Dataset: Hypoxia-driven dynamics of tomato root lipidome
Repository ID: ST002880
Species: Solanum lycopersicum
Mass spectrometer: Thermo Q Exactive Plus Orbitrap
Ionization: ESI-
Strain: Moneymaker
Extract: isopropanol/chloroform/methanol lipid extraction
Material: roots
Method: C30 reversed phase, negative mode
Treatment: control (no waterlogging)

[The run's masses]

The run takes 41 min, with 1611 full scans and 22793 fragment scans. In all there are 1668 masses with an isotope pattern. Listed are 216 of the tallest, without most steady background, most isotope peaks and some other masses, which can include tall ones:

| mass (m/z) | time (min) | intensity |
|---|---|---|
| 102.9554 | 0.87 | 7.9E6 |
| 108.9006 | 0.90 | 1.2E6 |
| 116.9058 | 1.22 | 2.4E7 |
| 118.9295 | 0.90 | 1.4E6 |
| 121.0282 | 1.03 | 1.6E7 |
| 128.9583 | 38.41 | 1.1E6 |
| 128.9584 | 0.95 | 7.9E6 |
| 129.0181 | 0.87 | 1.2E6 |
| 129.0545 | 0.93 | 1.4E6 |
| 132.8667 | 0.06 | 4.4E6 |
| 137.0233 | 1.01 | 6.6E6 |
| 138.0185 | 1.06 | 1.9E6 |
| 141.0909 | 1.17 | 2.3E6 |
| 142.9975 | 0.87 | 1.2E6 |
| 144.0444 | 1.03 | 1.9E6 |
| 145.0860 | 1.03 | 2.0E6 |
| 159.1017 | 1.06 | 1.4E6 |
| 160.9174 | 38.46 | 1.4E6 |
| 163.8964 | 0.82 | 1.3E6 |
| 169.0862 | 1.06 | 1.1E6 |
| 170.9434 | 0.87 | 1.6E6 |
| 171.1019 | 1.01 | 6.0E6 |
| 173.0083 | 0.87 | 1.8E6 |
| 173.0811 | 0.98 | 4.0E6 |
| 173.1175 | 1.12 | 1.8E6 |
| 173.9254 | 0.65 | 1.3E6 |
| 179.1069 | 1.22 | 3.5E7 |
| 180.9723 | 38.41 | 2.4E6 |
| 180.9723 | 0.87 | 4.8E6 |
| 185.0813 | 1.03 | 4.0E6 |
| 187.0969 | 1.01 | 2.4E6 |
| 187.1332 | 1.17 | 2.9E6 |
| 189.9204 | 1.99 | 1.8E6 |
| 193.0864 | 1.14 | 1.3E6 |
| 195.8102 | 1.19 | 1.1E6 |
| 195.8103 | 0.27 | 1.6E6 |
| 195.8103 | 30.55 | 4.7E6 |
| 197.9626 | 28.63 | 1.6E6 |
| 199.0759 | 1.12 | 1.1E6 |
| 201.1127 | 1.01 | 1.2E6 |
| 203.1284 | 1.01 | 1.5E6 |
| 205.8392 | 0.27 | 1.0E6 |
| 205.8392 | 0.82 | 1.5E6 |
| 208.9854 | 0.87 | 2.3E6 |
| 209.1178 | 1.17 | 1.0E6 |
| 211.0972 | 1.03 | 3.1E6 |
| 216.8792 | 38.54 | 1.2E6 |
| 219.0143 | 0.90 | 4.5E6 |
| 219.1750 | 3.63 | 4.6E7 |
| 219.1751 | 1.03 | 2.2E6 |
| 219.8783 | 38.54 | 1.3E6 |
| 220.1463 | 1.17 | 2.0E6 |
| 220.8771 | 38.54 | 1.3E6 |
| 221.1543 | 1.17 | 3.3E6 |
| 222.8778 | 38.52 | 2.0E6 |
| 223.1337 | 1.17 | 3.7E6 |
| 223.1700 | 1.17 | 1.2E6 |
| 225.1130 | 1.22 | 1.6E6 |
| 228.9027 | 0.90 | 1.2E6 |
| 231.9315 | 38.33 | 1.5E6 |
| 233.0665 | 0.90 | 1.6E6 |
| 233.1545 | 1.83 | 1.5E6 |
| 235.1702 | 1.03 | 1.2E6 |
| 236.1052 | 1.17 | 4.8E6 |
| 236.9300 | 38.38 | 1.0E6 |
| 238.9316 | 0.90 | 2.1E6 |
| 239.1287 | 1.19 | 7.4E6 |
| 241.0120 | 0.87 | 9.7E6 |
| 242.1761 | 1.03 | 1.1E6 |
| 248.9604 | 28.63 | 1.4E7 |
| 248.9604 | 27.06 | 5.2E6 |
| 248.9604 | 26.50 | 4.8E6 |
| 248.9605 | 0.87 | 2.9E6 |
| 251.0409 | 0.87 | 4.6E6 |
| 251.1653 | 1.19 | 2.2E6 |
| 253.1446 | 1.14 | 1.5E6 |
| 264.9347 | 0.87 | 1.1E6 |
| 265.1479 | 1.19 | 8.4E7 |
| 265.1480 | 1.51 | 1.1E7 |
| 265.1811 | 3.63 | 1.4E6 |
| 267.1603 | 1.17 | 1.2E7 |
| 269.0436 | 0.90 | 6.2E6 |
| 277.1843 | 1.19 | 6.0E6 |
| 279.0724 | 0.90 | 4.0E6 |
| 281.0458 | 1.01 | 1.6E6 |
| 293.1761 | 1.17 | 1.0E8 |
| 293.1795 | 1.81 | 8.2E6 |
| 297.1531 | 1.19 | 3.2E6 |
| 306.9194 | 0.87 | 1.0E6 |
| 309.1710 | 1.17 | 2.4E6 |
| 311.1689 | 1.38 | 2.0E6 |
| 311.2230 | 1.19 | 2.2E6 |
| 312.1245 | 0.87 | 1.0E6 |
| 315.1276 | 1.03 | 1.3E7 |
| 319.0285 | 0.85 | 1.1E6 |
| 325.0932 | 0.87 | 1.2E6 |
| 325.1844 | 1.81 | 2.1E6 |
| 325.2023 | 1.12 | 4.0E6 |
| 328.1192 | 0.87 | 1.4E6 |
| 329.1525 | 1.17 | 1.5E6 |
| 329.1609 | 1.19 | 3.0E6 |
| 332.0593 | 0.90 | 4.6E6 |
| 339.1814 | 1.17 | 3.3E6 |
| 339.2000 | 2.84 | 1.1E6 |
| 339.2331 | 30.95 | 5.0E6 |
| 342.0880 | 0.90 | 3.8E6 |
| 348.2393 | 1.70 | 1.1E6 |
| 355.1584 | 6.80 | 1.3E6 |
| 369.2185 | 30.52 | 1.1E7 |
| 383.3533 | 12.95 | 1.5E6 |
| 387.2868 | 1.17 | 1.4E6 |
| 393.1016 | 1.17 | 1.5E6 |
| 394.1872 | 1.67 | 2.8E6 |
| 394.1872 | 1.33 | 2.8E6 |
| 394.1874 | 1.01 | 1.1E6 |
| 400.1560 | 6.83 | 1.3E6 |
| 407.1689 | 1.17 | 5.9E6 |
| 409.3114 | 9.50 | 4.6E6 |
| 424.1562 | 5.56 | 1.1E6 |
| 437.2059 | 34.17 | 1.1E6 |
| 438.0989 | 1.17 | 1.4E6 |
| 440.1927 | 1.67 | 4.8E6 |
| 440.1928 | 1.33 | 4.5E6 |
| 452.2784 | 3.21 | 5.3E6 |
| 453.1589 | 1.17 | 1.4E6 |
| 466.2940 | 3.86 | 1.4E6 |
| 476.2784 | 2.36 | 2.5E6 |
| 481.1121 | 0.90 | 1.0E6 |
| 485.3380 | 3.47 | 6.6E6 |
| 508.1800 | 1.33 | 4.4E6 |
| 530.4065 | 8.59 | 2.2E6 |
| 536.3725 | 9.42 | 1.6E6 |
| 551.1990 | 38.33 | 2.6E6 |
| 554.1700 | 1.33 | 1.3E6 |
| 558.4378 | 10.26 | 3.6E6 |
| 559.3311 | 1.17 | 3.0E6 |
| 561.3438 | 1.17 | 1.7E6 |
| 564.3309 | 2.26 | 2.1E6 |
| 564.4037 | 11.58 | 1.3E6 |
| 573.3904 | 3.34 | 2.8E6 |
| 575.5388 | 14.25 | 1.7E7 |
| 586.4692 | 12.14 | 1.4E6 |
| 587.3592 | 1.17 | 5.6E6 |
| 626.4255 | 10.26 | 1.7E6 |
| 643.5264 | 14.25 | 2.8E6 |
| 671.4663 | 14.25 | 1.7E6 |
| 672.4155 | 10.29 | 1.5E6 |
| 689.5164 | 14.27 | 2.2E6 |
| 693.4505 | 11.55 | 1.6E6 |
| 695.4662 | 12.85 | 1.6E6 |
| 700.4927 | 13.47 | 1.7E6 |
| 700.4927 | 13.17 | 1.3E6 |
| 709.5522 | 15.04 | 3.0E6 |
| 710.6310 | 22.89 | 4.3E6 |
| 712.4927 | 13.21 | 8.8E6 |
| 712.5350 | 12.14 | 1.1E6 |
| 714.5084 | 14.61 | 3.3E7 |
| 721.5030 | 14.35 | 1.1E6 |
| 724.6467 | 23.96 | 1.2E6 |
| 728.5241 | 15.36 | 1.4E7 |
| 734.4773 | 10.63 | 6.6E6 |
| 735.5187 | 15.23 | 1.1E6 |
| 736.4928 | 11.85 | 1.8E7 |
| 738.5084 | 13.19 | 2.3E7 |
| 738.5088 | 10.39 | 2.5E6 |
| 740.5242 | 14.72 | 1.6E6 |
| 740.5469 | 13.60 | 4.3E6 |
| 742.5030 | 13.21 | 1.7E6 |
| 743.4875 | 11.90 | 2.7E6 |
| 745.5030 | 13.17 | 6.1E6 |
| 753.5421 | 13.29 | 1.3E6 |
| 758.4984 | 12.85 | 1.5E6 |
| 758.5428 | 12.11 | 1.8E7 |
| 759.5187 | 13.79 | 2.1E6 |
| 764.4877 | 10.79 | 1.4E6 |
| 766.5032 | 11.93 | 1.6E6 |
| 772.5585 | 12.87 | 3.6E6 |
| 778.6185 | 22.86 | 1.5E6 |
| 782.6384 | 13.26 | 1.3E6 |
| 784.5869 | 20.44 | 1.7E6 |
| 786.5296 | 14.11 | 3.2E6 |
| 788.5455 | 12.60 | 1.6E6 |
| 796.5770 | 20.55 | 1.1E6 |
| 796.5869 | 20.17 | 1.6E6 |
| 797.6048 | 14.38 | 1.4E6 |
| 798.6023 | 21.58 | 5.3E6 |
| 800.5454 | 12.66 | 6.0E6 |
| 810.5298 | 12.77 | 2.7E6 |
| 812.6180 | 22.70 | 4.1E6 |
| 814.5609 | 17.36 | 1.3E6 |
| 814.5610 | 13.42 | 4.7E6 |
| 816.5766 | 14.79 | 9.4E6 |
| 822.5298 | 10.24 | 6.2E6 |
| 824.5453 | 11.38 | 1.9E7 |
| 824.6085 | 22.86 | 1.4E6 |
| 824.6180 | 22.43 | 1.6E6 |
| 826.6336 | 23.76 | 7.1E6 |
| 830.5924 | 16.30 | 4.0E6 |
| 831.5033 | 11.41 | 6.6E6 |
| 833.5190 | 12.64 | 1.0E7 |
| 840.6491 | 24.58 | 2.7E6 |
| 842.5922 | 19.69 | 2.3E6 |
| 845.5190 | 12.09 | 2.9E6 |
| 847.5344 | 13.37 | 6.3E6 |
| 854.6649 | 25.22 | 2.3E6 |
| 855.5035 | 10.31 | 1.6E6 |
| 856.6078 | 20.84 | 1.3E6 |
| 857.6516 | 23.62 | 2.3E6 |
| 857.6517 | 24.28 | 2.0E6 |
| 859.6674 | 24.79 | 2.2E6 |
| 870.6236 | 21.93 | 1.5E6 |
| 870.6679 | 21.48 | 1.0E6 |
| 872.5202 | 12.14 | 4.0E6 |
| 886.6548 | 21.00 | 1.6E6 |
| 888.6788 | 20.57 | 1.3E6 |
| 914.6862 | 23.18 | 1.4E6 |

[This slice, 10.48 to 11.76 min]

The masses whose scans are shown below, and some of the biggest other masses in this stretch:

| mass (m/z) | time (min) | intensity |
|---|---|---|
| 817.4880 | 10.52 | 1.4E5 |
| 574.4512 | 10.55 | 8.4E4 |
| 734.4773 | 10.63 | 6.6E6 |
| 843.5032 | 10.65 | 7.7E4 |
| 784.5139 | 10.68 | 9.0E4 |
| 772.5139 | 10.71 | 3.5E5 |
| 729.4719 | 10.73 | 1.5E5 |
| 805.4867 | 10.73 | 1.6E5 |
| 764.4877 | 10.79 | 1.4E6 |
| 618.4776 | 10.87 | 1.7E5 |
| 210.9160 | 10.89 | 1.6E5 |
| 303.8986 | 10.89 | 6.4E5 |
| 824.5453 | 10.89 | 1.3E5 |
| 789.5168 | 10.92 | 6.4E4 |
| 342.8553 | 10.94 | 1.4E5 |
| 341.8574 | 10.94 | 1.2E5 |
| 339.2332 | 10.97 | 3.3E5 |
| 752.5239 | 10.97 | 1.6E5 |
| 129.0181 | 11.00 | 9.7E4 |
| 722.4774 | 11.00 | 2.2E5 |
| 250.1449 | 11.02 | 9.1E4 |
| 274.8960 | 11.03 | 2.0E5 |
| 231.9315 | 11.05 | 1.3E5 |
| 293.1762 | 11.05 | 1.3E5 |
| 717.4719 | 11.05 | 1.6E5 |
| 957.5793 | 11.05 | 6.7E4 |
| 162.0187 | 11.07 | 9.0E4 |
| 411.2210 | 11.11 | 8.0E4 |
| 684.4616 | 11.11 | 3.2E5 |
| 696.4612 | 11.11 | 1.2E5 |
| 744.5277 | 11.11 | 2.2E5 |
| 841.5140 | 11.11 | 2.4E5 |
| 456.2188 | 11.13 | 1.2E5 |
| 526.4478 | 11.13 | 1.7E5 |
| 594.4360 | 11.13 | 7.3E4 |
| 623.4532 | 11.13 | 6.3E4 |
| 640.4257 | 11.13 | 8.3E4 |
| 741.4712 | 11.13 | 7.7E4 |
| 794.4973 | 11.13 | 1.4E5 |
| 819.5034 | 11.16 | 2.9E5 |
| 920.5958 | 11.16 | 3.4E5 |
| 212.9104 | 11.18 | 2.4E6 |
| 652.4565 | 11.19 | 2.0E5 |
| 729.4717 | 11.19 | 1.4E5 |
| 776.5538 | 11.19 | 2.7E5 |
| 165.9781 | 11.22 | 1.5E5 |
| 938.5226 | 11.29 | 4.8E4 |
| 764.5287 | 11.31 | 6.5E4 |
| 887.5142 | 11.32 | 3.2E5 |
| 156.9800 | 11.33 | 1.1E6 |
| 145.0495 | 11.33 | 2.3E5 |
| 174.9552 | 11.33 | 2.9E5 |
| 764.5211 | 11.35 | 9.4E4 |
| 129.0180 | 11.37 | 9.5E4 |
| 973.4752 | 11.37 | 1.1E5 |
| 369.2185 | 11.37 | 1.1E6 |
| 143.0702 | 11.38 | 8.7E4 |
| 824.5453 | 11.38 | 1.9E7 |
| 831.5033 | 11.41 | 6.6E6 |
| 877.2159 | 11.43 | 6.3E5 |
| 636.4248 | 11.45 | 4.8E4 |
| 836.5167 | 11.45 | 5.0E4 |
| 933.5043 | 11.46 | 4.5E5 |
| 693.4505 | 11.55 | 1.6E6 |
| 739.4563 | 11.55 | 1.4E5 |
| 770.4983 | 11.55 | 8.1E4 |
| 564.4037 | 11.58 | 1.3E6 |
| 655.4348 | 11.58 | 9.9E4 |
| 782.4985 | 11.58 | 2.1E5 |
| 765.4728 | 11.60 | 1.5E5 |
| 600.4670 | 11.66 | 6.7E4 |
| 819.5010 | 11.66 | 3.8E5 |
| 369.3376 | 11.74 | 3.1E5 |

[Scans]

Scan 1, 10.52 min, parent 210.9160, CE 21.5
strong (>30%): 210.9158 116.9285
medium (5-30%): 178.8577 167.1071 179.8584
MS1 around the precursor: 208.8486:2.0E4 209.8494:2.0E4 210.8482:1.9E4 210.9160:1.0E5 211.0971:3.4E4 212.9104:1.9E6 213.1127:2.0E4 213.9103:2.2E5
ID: Reads as inorganic or metal-containing ion.

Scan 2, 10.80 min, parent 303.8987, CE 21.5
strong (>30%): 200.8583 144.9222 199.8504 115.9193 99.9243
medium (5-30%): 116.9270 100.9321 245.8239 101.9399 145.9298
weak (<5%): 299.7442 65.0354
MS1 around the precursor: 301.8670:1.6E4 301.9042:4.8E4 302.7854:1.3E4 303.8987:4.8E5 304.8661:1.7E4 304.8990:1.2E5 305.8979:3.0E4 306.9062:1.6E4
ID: Reads as inorganic or metal-containing ion.

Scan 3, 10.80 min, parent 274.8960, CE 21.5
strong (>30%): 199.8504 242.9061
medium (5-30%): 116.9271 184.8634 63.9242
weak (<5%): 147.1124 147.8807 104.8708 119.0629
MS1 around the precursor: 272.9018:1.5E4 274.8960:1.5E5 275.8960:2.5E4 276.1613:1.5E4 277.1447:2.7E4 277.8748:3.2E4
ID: Reads as inorganic or metal-containing ion.

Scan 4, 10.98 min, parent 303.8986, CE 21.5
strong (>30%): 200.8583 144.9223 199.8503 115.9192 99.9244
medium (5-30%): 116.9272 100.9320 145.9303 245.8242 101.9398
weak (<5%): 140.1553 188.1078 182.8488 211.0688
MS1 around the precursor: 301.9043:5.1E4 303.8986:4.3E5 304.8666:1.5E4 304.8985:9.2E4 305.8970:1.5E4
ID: Reads as inorganic or metal-containing ion.

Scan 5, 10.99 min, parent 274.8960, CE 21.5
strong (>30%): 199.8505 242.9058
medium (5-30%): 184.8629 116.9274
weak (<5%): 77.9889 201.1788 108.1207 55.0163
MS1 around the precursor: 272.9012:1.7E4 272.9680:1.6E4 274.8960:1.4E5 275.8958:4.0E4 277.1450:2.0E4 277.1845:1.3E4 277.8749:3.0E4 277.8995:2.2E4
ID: Reads as inorganic or metal-containing ion.

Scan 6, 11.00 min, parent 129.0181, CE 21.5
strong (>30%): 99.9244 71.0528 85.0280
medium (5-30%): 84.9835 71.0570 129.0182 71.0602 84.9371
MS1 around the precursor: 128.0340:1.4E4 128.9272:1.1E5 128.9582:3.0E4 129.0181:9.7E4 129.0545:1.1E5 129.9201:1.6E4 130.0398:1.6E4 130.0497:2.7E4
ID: Reads as inorganic or metal-containing ion. This scan alone may not settle the call. The spectrum may be mixed.

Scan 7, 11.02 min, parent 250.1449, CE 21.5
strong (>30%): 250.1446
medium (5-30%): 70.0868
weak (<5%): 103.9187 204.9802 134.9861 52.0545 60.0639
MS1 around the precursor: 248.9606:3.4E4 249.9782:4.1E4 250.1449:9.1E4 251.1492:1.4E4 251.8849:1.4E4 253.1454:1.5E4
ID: Reads as inorganic or metal-containing ion. This scan alone may not settle the call.

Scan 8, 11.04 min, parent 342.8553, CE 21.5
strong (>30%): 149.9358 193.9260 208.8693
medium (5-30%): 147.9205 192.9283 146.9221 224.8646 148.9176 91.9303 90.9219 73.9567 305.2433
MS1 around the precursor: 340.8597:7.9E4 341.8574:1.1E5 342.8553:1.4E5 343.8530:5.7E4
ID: Reads as inorganic or metal-containing ion.

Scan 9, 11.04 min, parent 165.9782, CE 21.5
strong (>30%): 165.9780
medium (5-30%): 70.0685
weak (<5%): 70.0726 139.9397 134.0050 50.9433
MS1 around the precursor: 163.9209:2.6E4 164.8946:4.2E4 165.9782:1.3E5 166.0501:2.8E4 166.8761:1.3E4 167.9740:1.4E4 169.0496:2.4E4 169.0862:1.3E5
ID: Reads as inorganic or metal-containing ion. This scan alone may not settle the call.

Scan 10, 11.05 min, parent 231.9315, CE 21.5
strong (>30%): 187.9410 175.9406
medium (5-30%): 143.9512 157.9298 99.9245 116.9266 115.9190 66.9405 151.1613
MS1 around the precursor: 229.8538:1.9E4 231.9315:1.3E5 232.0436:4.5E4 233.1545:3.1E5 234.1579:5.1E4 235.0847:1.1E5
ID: Reads as inorganic or metal-containing ion.

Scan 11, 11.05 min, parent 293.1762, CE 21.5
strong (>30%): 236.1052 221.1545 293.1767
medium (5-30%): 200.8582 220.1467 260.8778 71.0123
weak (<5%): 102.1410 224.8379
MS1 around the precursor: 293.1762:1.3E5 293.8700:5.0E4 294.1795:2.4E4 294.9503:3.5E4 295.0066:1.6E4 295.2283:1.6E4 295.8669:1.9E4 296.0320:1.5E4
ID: C17H25O4-; most likely C17H26O4 as [M-H]-. No structure assigned.
Chance of each structure for C17H26O4 [M-H]-:
CC(C)(C)C1=CC(O)(CCC(=O)O)C=C(C(C)(C)C)C1=O (37%)
CCOC(=O)C1=CC(O)(C(C)(C)C)C(=O)C(C(C)(C)C)=C1 (4%)
(3,5-ditert-butyl-4-hydroxyphenyl) 3-hydroxypropanoate, CC(C)(C)c1cc(OC(=O)CCO)cc(C(C)(C)C)c1O (4%)
not listed (55%)
Peak formulas, by exact mass:
m/z 220.1467 C14H20O2-•
m/z 221.1545 C14H21O2- (C3H4O2 lost)
m/z 236.1052 C13H16O4-•
m/z 293.1767 C17H25O4- precursor

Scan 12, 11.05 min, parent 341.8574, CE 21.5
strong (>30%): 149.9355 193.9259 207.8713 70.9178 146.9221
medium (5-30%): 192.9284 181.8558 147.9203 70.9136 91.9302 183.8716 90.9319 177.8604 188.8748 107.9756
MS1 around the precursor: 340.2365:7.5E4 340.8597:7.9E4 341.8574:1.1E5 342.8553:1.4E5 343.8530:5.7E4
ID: Reads as inorganic or metal-containing ion.

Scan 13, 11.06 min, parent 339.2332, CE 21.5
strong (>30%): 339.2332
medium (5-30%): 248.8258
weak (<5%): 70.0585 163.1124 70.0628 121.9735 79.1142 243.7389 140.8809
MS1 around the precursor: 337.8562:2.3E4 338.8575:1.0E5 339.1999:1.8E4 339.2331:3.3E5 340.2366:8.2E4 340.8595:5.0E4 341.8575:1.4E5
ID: The ion is C23H31O2-. This scan alone may not settle the call.

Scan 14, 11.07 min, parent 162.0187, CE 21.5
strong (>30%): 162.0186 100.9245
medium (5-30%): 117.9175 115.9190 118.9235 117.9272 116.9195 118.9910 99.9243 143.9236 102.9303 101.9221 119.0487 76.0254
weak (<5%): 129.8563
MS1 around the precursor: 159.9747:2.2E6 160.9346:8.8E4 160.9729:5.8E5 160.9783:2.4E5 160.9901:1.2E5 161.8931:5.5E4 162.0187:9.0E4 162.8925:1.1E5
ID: Reads as inorganic or metal-containing ion. The spectrum may be mixed.

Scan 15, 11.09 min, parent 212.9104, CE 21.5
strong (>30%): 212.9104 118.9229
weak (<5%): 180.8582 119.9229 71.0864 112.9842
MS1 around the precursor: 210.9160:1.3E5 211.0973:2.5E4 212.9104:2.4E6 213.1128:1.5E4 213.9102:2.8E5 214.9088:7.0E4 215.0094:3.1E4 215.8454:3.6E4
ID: Reads as inorganic or metal-containing ion.

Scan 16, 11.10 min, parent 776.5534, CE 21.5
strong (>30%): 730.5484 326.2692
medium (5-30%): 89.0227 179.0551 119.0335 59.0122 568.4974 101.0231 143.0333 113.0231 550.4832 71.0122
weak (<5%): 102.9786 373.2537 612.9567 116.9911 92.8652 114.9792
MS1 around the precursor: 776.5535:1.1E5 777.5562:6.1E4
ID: The ion is C41H78NO12-.
Peak formulas, by exact mass:
m/z 326.2692 C19H36NO3-
m/z 373.2537 C27H33O-
m/z 550.4832 C34H64NO4-
m/z 730.5484 C40H76NO10- (CH2O2 lost)

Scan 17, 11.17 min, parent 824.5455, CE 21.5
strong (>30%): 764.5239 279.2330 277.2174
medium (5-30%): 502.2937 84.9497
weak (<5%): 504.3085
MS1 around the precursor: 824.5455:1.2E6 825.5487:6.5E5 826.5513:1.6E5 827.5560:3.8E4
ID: PC 18:2_18:3, C44H78NO8P, [M+HCOO]-; phosphatidylcholine by its class-specific fragments.
Peak formulas, by exact mass:
m/z 277.2174 C18H29O2-
m/z 279.2330 C18H31O2-
m/z 502.2937 C25H45NO7P-
m/z 764.5239 C43H75NO8P- (C2H4O2 lost)

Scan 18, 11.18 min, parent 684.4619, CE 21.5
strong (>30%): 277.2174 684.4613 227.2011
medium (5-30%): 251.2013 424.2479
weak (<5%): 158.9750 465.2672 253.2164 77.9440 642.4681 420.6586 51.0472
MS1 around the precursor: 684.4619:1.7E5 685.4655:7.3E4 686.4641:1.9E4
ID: C37H67NO8P-; most likely C37H68NO8P as [M-H]-. No structure assigned.
Peak formulas, by exact mass:
m/z 227.2011 C14H27O2-
m/z 251.2013 C16H27O2-
m/z 277.2174 C18H29O2-
m/z 424.2479 C19H39NO7P-
m/z 684.4613 C37H67NO8P- precursor

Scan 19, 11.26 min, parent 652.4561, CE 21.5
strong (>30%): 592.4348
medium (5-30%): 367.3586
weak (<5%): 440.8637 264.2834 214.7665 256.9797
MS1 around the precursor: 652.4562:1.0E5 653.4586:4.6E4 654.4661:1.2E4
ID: [M+HCOO]- of LPC 24:0, C32H66NO7P (rule-based lipid annotation).
Peak formulas, by exact mass:
m/z 367.3586 C24H47O2-
m/z 592.4348 C31H63NO7P- (C2H4O2 lost)

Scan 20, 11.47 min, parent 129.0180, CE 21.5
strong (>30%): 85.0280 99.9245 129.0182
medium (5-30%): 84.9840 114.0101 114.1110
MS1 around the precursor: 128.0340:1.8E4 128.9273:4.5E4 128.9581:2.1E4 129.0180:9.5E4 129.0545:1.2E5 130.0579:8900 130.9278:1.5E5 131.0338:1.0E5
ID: Reads as inorganic or metal-containing ion. This scan alone may not settle the call. The spectrum may be mixed.

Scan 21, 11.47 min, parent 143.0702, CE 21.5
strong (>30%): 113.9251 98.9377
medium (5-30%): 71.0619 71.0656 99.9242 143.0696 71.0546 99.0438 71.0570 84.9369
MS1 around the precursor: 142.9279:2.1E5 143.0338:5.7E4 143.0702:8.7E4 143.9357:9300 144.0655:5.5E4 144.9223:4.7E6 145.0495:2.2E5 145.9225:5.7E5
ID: Reads as inorganic or metal-containing ion. The spectrum may be mixed.

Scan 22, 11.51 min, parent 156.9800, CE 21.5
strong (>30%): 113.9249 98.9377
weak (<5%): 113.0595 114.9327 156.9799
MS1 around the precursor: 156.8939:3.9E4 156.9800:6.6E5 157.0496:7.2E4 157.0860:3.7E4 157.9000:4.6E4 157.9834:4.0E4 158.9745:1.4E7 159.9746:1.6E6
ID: Reads as inorganic or metal-containing ion.

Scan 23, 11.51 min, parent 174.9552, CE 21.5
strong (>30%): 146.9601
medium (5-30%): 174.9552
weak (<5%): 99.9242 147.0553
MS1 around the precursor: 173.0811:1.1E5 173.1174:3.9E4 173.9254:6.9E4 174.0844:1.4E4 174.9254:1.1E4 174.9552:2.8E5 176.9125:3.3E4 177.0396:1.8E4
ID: Reads as inorganic or metal-containing ion.

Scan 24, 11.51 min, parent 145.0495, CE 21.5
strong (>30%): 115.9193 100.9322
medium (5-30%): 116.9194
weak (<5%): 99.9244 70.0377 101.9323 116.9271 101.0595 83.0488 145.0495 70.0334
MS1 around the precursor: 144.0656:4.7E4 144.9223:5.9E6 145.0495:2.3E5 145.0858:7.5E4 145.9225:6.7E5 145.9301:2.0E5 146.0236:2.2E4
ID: Reads as inorganic or metal-containing ion. The spectrum may be mixed.

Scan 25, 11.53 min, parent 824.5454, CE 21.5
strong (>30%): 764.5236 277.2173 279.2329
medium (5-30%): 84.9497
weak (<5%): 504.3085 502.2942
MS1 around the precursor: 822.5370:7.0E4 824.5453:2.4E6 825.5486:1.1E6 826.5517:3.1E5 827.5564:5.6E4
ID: Level 3: PC 18:2_18:3 | C44H78NO8P | [M+HCOO]-.
Peak formulas, by exact mass:
m/z 277.2173 C18H29O2-
m/z 279.2329 C18H31O2-
m/z 504.3085 C25H47NO7P-
m/z 764.5236 C43H75NO8P- (C2H4O2 lost)

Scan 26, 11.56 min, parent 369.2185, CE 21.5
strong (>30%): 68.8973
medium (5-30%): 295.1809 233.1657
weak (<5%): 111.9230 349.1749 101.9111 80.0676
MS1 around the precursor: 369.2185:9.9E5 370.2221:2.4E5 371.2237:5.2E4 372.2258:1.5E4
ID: Best ion formula, uncertain: C22H29N2O3-. This scan alone may not settle the call. Much of the strong signal is not assigned to this ion.

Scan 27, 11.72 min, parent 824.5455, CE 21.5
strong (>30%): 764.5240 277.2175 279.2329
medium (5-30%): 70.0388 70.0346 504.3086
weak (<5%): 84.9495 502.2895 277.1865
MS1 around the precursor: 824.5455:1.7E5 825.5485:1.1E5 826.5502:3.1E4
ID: PC 18:2_18:3, C44H78NO8P, [M+HCOO]-; phosphatidylcholine by its class-specific fragments.
Peak formulas, by exact mass:
m/z 277.2175 C18H29O2-
m/z 279.2329 C18H31O2-
m/z 504.3086 C25H47NO7P-
m/z 764.5240 C43H75NO8P- (C2H4O2 lost)

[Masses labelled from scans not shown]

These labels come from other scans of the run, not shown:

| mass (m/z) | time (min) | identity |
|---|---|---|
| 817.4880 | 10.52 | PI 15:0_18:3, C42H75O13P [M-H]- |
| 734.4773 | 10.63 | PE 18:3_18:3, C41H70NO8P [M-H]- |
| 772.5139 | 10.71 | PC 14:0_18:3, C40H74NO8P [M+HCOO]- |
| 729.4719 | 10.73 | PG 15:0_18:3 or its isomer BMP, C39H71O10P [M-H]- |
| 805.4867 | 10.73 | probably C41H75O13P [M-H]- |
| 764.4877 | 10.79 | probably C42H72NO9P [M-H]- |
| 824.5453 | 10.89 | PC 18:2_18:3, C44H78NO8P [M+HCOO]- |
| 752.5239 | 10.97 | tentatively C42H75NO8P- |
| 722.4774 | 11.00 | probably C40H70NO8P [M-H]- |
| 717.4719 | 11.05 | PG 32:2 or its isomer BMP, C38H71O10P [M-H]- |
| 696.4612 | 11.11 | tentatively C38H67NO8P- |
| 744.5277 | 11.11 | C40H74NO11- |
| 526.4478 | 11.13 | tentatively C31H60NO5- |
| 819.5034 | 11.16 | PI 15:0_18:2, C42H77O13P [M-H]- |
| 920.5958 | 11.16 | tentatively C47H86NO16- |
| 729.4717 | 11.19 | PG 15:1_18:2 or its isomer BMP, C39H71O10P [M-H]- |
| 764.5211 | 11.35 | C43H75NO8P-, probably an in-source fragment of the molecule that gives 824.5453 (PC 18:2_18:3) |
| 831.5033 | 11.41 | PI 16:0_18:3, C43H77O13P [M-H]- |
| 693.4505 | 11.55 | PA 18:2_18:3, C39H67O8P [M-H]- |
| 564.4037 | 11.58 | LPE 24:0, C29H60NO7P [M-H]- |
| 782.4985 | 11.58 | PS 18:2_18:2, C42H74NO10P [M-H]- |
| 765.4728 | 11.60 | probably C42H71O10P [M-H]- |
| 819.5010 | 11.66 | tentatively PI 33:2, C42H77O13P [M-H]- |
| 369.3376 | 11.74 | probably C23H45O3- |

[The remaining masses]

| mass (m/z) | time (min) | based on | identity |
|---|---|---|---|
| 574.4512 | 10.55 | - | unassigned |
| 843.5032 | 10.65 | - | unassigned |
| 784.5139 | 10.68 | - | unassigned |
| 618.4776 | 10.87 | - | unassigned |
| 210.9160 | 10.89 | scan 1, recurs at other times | probably an inorganic or metal-containing ion (perhaps background, or a peak's tail) |
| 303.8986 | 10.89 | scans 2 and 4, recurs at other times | probably an inorganic or metal-containing ion (perhaps background, or a peak's tail) |
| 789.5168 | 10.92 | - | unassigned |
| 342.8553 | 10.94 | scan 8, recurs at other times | probably an inorganic or metal-containing ion (perhaps background, or a peak's tail) |
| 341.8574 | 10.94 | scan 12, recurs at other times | probably an inorganic or metal-containing ion (perhaps background, or a peak's tail) |
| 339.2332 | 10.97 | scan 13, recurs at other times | probably C23H31O2- (perhaps background, or a peak's tail) |
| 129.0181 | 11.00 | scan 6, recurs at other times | probably an inorganic or metal-containing ion (perhaps background, or a peak's tail) |
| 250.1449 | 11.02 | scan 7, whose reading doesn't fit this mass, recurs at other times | unassigned (perhaps background, or a peak's tail) |
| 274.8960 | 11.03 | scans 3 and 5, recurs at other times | probably an inorganic or metal-containing ion (perhaps background, or a peak's tail) |
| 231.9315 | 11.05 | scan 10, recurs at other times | probably an inorganic or metal-containing ion (perhaps background, or a peak's tail) |
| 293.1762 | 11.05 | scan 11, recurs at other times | probably C17H26O4 [M-H]- (perhaps background, or a peak's tail) |
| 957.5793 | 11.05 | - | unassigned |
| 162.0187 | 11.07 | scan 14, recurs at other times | probably an inorganic or metal-containing ion (perhaps background, or a peak's tail) |
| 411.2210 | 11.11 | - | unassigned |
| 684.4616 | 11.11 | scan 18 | probably C37H68NO8P [M-H]- |
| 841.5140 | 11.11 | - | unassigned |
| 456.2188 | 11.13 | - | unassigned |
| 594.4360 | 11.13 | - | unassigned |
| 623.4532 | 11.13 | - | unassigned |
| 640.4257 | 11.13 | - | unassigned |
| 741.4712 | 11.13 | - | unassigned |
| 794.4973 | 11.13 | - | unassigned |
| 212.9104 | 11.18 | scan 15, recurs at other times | probably an inorganic or metal-containing ion (perhaps background, or a peak's tail) |
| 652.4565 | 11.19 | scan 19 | LPC 24:0, C32H66NO7P [M+HCOO]- |
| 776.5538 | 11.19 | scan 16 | C41H78NO12- |
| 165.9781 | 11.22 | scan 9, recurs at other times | probably an inorganic or metal-containing ion (perhaps background, or a peak's tail) |
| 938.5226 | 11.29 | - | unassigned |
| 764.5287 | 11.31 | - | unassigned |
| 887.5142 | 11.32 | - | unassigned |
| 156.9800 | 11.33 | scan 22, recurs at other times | probably an inorganic or metal-containing ion (perhaps background, or a peak's tail) |
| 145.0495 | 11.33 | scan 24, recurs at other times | probably an inorganic or metal-containing ion (perhaps background, or a peak's tail) |
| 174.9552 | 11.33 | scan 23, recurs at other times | probably an inorganic or metal-containing ion (perhaps background, or a peak's tail) |
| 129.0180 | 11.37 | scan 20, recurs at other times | probably an inorganic or metal-containing ion (perhaps background, or a peak's tail) |
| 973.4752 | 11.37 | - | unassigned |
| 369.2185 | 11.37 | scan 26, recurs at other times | tentatively C22H29N2O3- (the spectrum may be mixed) (perhaps background, or a peak's tail) |
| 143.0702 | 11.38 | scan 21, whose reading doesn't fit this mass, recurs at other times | unassigned (perhaps background, or a peak's tail) |
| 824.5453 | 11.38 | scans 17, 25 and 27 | PC 18:2_18:3, C44H78NO8P [M+HCOO]- |
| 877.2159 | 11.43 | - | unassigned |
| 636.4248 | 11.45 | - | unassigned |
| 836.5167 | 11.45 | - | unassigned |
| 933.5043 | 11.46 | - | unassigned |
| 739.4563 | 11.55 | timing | probably [M+HCOO]- of the molecule that gives 693.4505 (PA 18:2_18:3) |
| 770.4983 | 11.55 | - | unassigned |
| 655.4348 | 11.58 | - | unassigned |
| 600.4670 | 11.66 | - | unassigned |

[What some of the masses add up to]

- At 11.38 min, 2 masses probably come from one molecule, PC 18:2_18:3 (C44H78NO8P): 824.5453 [M+HCOO]- and 764.5211 fragment.
- At 11.55 min, 2 masses probably come from one molecule, PA 18:2_18:3 (C39H67O8P): 693.4505 [M-H]- and 739.4563 [M+HCOO]-.